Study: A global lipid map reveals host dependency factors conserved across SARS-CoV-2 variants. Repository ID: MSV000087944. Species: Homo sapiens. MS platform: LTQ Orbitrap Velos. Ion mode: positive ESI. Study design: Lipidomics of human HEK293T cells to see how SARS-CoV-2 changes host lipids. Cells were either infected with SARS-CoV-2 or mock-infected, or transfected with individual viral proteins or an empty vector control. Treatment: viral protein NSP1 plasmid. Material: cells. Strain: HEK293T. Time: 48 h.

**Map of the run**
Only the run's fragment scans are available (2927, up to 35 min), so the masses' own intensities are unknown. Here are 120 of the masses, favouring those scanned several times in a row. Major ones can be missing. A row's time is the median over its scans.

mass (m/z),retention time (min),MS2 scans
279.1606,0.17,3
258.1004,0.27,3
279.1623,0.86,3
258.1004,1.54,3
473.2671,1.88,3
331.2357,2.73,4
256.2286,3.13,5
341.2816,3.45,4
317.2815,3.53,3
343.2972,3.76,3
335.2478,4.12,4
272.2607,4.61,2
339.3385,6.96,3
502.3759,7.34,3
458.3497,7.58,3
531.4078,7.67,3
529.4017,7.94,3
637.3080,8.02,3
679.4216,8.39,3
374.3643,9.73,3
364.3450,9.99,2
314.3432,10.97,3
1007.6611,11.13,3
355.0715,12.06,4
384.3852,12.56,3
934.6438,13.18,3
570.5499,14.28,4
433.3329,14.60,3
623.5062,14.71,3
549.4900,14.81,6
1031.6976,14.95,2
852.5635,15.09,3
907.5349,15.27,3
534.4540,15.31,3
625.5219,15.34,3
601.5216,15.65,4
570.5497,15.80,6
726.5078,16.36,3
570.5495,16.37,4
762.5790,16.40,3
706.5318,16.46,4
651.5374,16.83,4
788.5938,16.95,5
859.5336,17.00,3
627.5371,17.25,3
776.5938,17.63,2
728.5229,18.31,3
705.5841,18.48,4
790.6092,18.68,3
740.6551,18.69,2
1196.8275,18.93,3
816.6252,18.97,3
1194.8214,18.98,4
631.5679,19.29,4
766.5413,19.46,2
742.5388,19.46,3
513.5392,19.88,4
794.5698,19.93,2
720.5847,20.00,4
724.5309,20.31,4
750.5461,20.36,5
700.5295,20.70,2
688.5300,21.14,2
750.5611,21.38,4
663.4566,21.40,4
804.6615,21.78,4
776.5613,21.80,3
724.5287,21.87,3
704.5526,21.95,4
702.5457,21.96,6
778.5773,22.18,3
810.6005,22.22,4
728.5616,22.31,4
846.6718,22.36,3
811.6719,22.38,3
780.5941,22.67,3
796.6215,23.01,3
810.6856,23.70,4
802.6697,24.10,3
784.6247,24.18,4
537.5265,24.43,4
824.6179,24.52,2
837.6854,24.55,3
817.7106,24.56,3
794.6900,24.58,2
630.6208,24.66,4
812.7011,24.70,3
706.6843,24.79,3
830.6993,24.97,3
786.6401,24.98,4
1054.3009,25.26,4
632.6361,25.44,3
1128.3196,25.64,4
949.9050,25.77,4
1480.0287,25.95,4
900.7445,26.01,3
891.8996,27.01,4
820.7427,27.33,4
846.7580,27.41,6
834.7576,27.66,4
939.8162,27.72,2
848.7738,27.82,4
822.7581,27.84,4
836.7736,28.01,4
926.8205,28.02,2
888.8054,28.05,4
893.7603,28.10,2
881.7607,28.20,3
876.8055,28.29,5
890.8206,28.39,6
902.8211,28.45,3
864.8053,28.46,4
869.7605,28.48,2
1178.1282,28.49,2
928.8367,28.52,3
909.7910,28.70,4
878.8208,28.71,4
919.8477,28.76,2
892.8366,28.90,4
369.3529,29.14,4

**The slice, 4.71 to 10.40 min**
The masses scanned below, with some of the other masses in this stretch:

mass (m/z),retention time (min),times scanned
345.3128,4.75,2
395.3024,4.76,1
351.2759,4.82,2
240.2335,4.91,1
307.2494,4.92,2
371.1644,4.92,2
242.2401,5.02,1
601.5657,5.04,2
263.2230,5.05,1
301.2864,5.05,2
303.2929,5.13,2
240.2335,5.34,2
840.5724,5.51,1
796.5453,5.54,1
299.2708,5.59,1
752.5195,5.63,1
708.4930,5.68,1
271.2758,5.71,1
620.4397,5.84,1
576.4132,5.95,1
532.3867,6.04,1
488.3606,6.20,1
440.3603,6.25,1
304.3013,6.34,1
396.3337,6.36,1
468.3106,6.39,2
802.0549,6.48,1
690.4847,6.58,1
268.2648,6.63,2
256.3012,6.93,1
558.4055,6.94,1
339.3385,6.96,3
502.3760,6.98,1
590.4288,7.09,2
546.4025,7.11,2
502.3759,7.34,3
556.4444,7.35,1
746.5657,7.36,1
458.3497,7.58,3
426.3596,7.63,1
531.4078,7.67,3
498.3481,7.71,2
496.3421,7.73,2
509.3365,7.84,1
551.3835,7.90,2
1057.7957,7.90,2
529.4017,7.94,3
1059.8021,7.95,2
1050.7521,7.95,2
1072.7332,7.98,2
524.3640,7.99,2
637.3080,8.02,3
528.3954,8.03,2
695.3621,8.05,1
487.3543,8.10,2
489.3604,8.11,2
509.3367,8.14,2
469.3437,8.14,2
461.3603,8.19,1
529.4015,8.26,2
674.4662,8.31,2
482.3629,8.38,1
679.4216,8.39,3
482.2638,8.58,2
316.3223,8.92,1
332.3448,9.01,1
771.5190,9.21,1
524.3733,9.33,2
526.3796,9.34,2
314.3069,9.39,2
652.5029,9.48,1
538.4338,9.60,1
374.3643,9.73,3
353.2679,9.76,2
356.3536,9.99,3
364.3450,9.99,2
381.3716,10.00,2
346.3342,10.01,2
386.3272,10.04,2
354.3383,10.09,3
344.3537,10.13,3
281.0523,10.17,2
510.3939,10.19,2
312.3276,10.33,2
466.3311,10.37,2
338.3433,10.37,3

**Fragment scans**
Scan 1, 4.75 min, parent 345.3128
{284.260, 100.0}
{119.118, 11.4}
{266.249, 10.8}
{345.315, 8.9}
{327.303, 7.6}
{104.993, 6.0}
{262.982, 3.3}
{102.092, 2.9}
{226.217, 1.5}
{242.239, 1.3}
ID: Tentative composition C19H41N2O3+. Confidence 0.54.
Possible structures for C19H40N2O3 [M+H]+ (probability): C[N+](C)([O-])CCCNC(=O)CCCCCCCCCCCCCO (in silico): 0.13 | something else: 0.87
Fragment ions: 345.315 C19H41N2O3+ precursor | 327.303 C19H39N2O2+ | 284.260 C17H34NO2+ | 266.249 C17H32NO+ | 119.118 C5H15N2O+

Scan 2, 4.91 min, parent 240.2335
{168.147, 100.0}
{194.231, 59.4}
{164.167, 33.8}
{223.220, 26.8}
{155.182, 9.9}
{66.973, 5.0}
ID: Tentative composition C15H30NO+. This scan alone may not settle the call. Some main peaks are unassigned, so the spectrum may be mixed.

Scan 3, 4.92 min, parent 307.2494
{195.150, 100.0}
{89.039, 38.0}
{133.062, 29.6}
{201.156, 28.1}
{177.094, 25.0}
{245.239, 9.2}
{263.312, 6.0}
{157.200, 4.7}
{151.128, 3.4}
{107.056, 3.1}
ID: Composition C16H35O5+; not identified further. This scan alone may not settle the call. Some main peaks are unassigned, so the spectrum may be mixed.

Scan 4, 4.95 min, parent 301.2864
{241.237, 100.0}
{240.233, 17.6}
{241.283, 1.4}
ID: Composition C17H37N2O2+; not identified further. This scan alone may not settle the call. Some main peaks are unassigned, so the spectrum may be mixed.

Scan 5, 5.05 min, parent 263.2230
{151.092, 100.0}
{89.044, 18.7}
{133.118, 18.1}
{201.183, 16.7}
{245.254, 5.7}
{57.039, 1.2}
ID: Composition C14H31O4+; not identified further. This scan alone may not settle the call. Some main peaks are unassigned, so the spectrum may be mixed.

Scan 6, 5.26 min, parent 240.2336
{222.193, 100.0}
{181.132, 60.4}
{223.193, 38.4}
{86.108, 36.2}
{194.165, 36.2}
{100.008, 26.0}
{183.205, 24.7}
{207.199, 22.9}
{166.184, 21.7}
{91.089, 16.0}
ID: Tentative composition C15H30NO+. This scan alone may not settle the call. Some main peaks are unassigned, so the spectrum may be mixed.

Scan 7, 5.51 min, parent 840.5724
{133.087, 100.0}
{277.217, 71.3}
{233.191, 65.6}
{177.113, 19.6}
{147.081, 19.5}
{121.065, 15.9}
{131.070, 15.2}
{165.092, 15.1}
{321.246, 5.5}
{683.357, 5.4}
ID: Ion C42H82NO15+, likely [M+NH4]+ of C42H78O15; structure open. Confidence 0.87.
Possible structures for C42H78O15 [M+NH4]+ (probability): Triton X-100.14, CC(C)(C)CC(C)(C)c1ccc(OCCOCCOCCOCCOCCOCCOCCOCCOCCOCCOCCOCCOCCOCCO)cc1: 0.45 | CCCCCCCCc1ccc(OCCOCCOCCOCCOCCOCCOCCOCCOCCOCCOCCOCCOCCOCCO)cc1: 0.15 | something else: 0.40
Fragment ions: 277.217 C18H29O2+ | 233.191 C16H25O+ | 177.113 C8H17O4+ | 165.092 C10H13O2+ | 147.081 C10H11O+ | 133.087 C6H13O3+ | 131.070 C6H11O3+ | 121.065 C8H9O+

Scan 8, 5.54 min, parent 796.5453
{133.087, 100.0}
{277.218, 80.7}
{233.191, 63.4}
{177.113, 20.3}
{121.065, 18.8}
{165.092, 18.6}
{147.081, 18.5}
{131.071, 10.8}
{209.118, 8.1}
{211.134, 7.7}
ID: Ion C40H78NO14+, likely [M+NH4]+ of C40H74O14; structure open. Confidence 0.90.
Possible structures for C40H74O14 [M+NH4]+ (probability): Triton X-100.13, CC(C)(C)CC(C)(C)c1ccc(OCCOCCOCCOCCOCCOCCOCCOCCOCCOCCOCCOCCOCCO)cc1: 0.46 | CCCCCCCCc1ccc(OCCOCCOCCOCCOCCOCCOCCOCCOCCOCCOCCOCCOCCO)cc1: 0.13 | something else: 0.41
Fragment ions: 277.218 C18H29O2+ | 233.191 C16H25O+ | 211.134 C12H19O3+ | 209.118 C12H17O3+ | 177.113 C8H17O4+ | 165.092 C10H13O2+ | 147.081 C10H11O+ | 133.087 C6H13O3+ | 131.071 C6H11O3+ | 121.065 C8H9O+

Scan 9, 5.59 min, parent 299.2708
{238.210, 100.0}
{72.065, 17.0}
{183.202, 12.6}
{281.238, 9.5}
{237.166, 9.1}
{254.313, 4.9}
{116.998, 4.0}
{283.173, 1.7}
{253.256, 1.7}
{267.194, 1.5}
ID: Tentative composition C17H35N2O2+. This scan alone may not settle the call. Some main peaks are unassigned, so the spectrum may be mixed.

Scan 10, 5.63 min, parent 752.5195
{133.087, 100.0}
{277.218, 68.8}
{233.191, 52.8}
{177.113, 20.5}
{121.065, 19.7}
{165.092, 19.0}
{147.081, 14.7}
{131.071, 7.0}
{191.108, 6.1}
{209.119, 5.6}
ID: [M+NH4]+ of C38H70O13; a weak lead is CC(C)(C)CC(C)(C)c1ccc(OCCOCCOCCOCCOCCOCCOCCOCCOCCOCCOCCOCCO)cc1 or something close to it. Confidence 0.51.
Possible structures for C38H70O13 [M+NH4]+ (probability): CC(C)(C)CC(C)(C)c1ccc(OCCOCCOCCOCCOCCOCCOCCOCCOCCOCCOCCOCCO)cc1: 0.42 | CCCCCCCCc1ccc(OCCOCCOCCOCCOCCOCCOCCOCCOCCOCCOCCOCCO)cc1: 0.17 | something else: 0.41
Fragment ions: 277.218 C18H29O2+ | 233.191 C16H25O+ | 209.119 C12H17O3+ | 191.108 C12H15O2+ | 177.113 C8H17O4+ | 165.092 C10H13O2+ | 147.081 C10H11O+ | 133.087 C6H13O3+ | 131.071 C6H11O3+ | 121.065 C8H9O+

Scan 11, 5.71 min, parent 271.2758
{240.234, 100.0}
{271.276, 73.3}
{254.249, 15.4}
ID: [M+H]+ of C16H34N2O; a weak lead is N-[3-(methylamino)propyl]dodecanamide, CCCCCCCCCCCC(=O)NCCCNC or something close to it. Confidence 0.67.
Fragment ions: 271.276 C16H35N2O+ precursor | 254.249 C16H32NO+ | 240.234 C15H30NO+

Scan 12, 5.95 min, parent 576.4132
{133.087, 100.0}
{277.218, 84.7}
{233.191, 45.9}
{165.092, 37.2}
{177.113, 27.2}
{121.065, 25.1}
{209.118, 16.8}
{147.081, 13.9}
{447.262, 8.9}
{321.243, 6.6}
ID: Tentatively Anapoe-X-114, CC(C)(C)CC(C)(C)c1ccc(OCCOCCOCCOCCOCCOCCOCCOCCO)cc1 (C30H54O9, [M+NH4]+). Confidence 0.61.
Possible structures for C30H54O9 [M+NH4]+ (probability): Anapoe-X-114, CC(C)(C)CC(C)(C)c1ccc(OCCOCCOCCOCCOCCOCCOCCOCCO)cc1: 0.61 | something else: 0.39
Fragment ions: 447.262 C22H39O9+ | 277.218 C18H29O2+ | 233.191 C16H25O+ | 209.118 C12H17O3+ | 177.113 C8H17O4+ | 165.092 C10H13O2+ | 147.081 C10H11O+ | 133.087 C6H13O3+ | 121.065 C8H9O+

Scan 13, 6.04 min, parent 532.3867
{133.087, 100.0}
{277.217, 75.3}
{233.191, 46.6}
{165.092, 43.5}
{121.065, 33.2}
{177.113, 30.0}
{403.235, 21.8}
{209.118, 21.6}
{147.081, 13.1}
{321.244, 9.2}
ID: Likely CC(C)(C)CC(C)(C)c1ccc(OCCOCCOCCOCCOCCOCCOCCO)cc1 (C28H50O8, [M+NH4]+). Confidence 0.74.
Possible structures for C28H50O8 [M+NH4]+ (probability): CC(C)(C)CC(C)(C)c1ccc(OCCOCCOCCOCCOCCOCCOCCO)cc1: 0.74 | something else: 0.26
Fragment ions: 403.235 C20H35O8+ (piece *c1ccc(OCCOCCOCCOCCOCCOCCOCCO)cc1) | 277.217 C18H29O2+ (piece *CCOCCOc1ccc(C(C)(C)CC(C)(C)C)cc1) | 233.191 C16H25O+ (piece *CCOc1ccc(C(C)(C)CC(C)(C)C)cc1) | 209.118 C12H17O3+ | 165.092 C10H13O2+ | 147.081 C10H11O+ | 121.065 C8H9O+

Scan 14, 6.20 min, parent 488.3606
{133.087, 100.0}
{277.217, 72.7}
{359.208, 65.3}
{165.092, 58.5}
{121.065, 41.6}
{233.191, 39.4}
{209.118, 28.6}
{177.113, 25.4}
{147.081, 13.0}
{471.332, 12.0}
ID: Likely CC(C)(C)CC(C)(C)c1ccc(OCCOCCOCCOCCOCCOCCO)cc1 (C26H46O7, [M+NH4]+). Confidence 0.73.
Possible structures for C26H46O7 [M+NH4]+ (probability): CC(C)(C)CC(C)(C)c1ccc(OCCOCCOCCOCCOCCOCCO)cc1: 0.73 | something else: 0.27
Fragment ions: 471.332 C26H47O7+ | 359.208 C18H31O7+ (piece *c1ccc(OCCOCCOCCOCCOCCOCCO)cc1) | 233.191 C16H25O+ (piece *CCOc1ccc(C(C)(C)CC(C)(C)C)cc1) | 209.118 C12H17O3+ | 165.092 C10H13O2+ | 147.081 C10H11O+ | 121.065 C8H9O+

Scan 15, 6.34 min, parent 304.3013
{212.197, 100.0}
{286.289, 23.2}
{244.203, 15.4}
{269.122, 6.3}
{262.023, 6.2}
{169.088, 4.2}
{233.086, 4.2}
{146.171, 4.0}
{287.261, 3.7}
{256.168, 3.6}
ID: Tentative composition C21H38N+. This scan alone may not settle the call. Some main peaks are unassigned, so the spectrum may be mixed.

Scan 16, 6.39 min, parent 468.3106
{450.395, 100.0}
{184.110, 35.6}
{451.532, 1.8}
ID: Tentative composition C22H47NO7P+. Some main peaks are unassigned, so the spectrum may be mixed.

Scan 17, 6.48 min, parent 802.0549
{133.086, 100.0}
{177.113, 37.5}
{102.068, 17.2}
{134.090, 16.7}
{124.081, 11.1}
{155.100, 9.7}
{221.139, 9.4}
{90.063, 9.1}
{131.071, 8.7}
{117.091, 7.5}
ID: By mass alone: 133.086 C6H13O3+, 131.071 C6H11O3+, 117.091 C6H13O2+.

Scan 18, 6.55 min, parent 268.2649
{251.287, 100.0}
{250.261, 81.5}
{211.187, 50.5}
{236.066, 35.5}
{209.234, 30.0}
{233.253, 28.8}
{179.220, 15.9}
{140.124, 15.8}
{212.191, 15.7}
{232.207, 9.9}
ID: Tentative composition C17H34NO+. This scan alone may not settle the call. Some main peaks are unassigned, so the spectrum may be mixed.

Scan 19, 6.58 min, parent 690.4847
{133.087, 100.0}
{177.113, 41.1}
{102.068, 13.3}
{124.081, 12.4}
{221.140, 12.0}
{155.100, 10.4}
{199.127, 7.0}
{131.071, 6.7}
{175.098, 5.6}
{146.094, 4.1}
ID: By mass alone: 133.087 C6H13O3+, 131.071 C6H11O3+.

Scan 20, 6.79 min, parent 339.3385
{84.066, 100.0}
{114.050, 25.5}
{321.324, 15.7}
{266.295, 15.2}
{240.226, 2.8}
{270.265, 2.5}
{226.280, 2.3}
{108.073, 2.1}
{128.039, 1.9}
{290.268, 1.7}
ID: Composition C21H43N2O+; not identified further. This scan alone may not settle the call. Some main peaks are unassigned, so the spectrum may be mixed.

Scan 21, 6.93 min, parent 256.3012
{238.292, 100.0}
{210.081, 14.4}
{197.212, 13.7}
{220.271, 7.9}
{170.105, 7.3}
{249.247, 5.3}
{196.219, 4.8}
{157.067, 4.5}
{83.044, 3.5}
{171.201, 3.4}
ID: Tentative composition C17H38N+. This scan alone may not settle the call.

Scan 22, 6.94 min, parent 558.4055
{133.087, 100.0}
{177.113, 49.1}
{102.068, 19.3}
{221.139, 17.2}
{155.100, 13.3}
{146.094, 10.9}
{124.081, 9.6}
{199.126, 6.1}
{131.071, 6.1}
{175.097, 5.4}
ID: By mass alone: 133.087 C6H13O3+, 131.071 C6H11O3+.

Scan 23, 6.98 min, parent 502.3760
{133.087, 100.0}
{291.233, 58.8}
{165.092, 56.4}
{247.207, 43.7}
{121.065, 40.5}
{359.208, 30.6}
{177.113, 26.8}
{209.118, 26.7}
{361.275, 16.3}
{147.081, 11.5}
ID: [M+NH4]+ of C27H48O7; a weak lead is CCCCCCCCCc1ccc(OCCOCCOCCOCCOCCOCCO)cc1 or something close to it. Confidence 0.51.
Possible structures for C27H48O7 [M+NH4]+ (probability): CCCCCCCCCc1ccc(OCCOCCOCCOCCOCCOCCO)cc1: 0.37 | CCCCCCC(C)(C)c1ccc(OCCOCCOCCOCCOCCOCCO)cc1: 0.29 | CCC(C)CCC(CC)c1ccc(OCCOCCOCCOCCOCCOCCO)cc1: 0.04 | something else: 0.30
Fragment ions: 359.208 C18H31O7+ | 247.207 C17H27O+ | 209.118 C12H17O3+ | 165.092 C10H13O2+ | 147.081 C10H11O+ | 121.065 C8H9O+

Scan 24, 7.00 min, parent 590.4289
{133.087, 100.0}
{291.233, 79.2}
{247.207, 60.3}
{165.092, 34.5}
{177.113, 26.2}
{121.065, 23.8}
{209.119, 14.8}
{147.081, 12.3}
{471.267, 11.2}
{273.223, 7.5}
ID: [M+NH4]+ of C31H56O9; a weak lead is CCCCCCCCCc1ccc(OCCOCCOCCOCCOCCOCCOCCOCCO)cc1 or something close to it. Confidence 0.52.
Possible structures for C31H56O9 [M+NH4]+ (probability): CCCCCCCCCc1ccc(OCCOCCOCCOCCOCCOCCOCCOCCO)cc1: 0.29 | CCC(C)CCC(CC)c1ccc(OCCOCCOCCOCCOCCOCCOCCOCCO)cc1: 0.04 | CCCCCCC(C)(C)c1ccc(OCCOCCOCCOCCOCCOCCOCCOCCO)cc1: 0.04 | CCCCC(CCCC)c1ccc(OCCOCCOCCOCCOCCOCCOCCOCCO)cc1: 0.03 | something else: 0.60
Fragment ions: 291.233 C19H31O2+ | 273.223 C19H29O+ | 247.207 C17H27O+ | 209.119 C12H17O3+ | 165.092 C10H13O2+ | 147.081 C10H11O+ | 121.065 C8H9O+

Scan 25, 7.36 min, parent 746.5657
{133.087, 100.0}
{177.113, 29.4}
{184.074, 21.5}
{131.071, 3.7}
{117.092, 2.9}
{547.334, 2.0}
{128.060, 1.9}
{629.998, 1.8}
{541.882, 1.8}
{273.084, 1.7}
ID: [M+NH4]+ of C37H76O13; a weak lead is CCCCCCCCCCCCCOCCOCCOCCOCCOCCOCCOCCOCCOCCOCCOCCOCCO or something close to it. Confidence 0.56.
Fragment ions: 177.113 C8H17O4+ | 133.087 C6H13O3+

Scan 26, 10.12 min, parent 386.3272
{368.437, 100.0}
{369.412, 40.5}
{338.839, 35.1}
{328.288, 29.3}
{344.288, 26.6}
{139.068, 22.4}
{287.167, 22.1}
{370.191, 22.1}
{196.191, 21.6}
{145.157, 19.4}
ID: Tentative composition C22H44NO4+. This scan alone may not settle the call. Some main peaks are unassigned, so the spectrum may be mixed.

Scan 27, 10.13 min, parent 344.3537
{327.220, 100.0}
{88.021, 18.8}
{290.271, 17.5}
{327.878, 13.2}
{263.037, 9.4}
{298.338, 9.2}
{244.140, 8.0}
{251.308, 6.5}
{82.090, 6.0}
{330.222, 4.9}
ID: Tentative composition C21H46NO2+. Some main peaks are unassigned, so the spectrum may be mixed.

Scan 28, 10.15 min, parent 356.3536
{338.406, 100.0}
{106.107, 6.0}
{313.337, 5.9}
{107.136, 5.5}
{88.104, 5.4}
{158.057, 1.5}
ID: Composition C22H46NO2+; not identified further. Some main peaks are unassigned, so the spectrum may be mixed.

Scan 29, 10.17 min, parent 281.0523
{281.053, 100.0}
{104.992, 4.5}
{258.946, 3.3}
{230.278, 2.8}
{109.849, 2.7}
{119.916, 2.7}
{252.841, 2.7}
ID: Likely inorganic or metal-containing ion. Confidence 0.65.

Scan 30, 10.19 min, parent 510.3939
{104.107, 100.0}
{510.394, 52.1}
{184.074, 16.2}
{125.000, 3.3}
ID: Likely the lipid LPC O-18:0 (C26H56NO6P, [M+H]+). Confidence 0.75.
Fragment ions: 510.394 C26H57NO6P+ precursor | 184.074 C5H15NO4P+ | 104.107 C5H14NO+

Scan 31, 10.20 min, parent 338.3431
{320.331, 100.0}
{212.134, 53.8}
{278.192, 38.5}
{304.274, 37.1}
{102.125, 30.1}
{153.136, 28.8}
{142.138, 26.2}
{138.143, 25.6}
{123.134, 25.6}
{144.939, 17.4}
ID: Tentative composition C22H44NO+. Some main peaks are unassigned, so the spectrum may be mixed.

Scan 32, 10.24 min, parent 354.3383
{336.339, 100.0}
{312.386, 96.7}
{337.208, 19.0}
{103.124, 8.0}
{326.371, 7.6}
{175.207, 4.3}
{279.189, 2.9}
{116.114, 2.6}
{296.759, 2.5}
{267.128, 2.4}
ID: Tentative composition C22H44NO2+. This scan alone may not settle the call. Some main peaks are unassigned, so the spectrum may be mixed.

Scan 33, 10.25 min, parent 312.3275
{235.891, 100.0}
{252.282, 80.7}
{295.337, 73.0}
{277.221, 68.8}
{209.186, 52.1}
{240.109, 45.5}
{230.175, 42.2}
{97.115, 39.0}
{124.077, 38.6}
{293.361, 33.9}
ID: Tentative composition C20H42NO+. This scan alone may not settle the call. Some main peaks are unassigned, so the spectrum may be mixed.

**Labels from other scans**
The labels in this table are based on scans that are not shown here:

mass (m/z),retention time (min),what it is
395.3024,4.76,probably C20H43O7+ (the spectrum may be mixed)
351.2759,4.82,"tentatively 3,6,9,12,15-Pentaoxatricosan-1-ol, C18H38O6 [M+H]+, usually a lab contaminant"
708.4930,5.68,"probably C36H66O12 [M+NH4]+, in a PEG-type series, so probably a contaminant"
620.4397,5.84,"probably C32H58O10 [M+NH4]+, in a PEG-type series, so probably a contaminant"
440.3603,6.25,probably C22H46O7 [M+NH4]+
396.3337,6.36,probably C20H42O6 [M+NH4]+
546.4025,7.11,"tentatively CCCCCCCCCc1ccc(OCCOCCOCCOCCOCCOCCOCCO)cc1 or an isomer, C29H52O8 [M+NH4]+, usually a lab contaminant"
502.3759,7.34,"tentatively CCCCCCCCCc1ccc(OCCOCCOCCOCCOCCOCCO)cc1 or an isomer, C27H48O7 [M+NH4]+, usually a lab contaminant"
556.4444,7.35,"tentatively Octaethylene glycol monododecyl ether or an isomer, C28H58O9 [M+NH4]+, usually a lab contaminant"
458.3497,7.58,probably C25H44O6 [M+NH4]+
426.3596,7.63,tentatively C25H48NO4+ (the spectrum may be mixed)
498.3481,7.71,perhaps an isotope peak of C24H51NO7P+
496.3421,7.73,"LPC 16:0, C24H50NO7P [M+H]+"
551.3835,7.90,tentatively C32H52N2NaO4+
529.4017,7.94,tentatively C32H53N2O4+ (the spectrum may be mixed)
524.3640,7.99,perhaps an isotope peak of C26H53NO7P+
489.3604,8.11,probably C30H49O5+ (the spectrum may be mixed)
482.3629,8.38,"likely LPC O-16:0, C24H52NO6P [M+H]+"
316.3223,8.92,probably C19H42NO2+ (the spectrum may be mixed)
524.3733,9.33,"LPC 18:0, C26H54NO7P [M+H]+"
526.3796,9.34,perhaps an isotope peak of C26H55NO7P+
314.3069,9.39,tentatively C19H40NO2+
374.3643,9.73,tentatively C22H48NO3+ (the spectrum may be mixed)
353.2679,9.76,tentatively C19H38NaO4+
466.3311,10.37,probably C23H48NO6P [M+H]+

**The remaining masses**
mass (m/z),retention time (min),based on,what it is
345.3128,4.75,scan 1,tentatively C19H41N2O3+
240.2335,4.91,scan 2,tentatively C15H30NO+ (the spectrum may be mixed)
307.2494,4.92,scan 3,probably C16H35O5+ (the spectrum may be mixed)
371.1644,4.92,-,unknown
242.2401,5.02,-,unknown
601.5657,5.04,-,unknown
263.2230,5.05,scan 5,probably C14H31O4+ (the spectrum may be mixed)
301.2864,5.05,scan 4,probably C17H37N2O2+ (the spectrum may be mixed)
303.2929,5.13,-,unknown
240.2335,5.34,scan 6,tentatively C15H30NO+ (the spectrum may be mixed)
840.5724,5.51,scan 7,"probably C42H78O15 [M+NH4]+, in a PEG-type series, so probably a contaminant"
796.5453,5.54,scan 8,"probably C40H74O14 [M+NH4]+, in a PEG-type series, so probably a contaminant"
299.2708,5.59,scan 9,tentatively C17H35N2O2+ (the spectrum may be mixed)
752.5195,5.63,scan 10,"tentatively CC(C)(C)CC(C)(C)c1ccc(OCCOCCOCCOCCOCCOCCOCCOCCOCCOCCOCCOCCO)cc1 or an isomer, C38H70O13 [M+NH4]+, usually a lab contaminant"
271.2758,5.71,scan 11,"tentatively N-[3-(methylamino)propyl]dodecanamide or an isomer, C16H34N2O [M+H]+, usually a lab contaminant"
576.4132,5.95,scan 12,"tentatively Anapoe-X-114, C30H54O9 [M+NH4]+, usually a lab contaminant"
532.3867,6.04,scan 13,"likely CC(C)(C)CC(C)(C)c1ccc(OCCOCCOCCOCCOCCOCCOCCO)cc1, C28H50O8 [M+NH4]+, usually a lab contaminant"
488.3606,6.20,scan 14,"likely CC(C)(C)CC(C)(C)c1ccc(OCCOCCOCCOCCOCCOCCO)cc1, C26H46O7 [M+NH4]+, usually a lab contaminant"
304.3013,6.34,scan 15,tentatively C21H38N+ (the spectrum may be mixed)
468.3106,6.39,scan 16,tentatively C22H47NO7P+ (the spectrum may be mixed)
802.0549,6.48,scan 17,unknown
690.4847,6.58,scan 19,unknown
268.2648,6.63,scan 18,tentatively C17H34NO+ (the spectrum may be mixed)
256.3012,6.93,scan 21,tentatively C17H38N+
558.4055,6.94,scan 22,unknown
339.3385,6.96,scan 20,probably C21H43N2O+ (the spectrum may be mixed)
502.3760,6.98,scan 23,"tentatively CCCCCCCCCc1ccc(OCCOCCOCCOCCOCCOCCO)cc1 or an isomer, C27H48O7 [M+NH4]+, usually a lab contaminant"
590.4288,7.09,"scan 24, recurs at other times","tentatively CCCCCCCCCc1ccc(OCCOCCOCCOCCOCCOCCOCCOCCO)cc1 or an isomer, C31H56O9 [M+NH4]+, usually a lab contaminant (perhaps background, or a peak's tail)"
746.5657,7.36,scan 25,"tentatively CCCCCCCCCCCCCOCCOCCOCCOCCOCCOCCOCCOCCOCCOCCOCCOCCO or an isomer, C37H76O13 [M+NH4]+, usually a lab contaminant"
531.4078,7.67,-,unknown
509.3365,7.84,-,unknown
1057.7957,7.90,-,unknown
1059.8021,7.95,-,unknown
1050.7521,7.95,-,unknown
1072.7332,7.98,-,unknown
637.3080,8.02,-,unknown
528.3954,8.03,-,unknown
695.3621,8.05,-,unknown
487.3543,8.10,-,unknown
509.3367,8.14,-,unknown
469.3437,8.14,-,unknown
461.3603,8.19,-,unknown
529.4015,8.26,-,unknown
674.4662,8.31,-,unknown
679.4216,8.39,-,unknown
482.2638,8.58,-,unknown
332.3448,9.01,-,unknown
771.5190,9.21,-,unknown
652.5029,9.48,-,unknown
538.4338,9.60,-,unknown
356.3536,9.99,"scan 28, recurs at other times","probably C22H46NO2+ (the spectrum may be mixed) (perhaps background, or a peak's tail)"
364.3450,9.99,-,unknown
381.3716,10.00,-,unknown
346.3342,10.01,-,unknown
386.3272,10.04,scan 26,tentatively C22H44NO4+ (the spectrum may be mixed)
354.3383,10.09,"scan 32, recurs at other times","tentatively C22H44NO2+ (the spectrum may be mixed) (perhaps background, or a peak's tail)"
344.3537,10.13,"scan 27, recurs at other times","tentatively C21H46NO2+ (the spectrum may be mixed) (perhaps background, or a peak's tail)"
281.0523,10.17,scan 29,probably an inorganic or metal-containing ion
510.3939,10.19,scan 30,"likely LPC O-18:0, C26H56NO6P [M+H]+"
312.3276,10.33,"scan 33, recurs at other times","tentatively C20H42NO+ (the spectrum may be mixed) (perhaps background, or a peak's tail)"
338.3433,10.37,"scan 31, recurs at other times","tentatively C22H44NO+ (the spectrum may be mixed) (perhaps background, or a peak's tail)"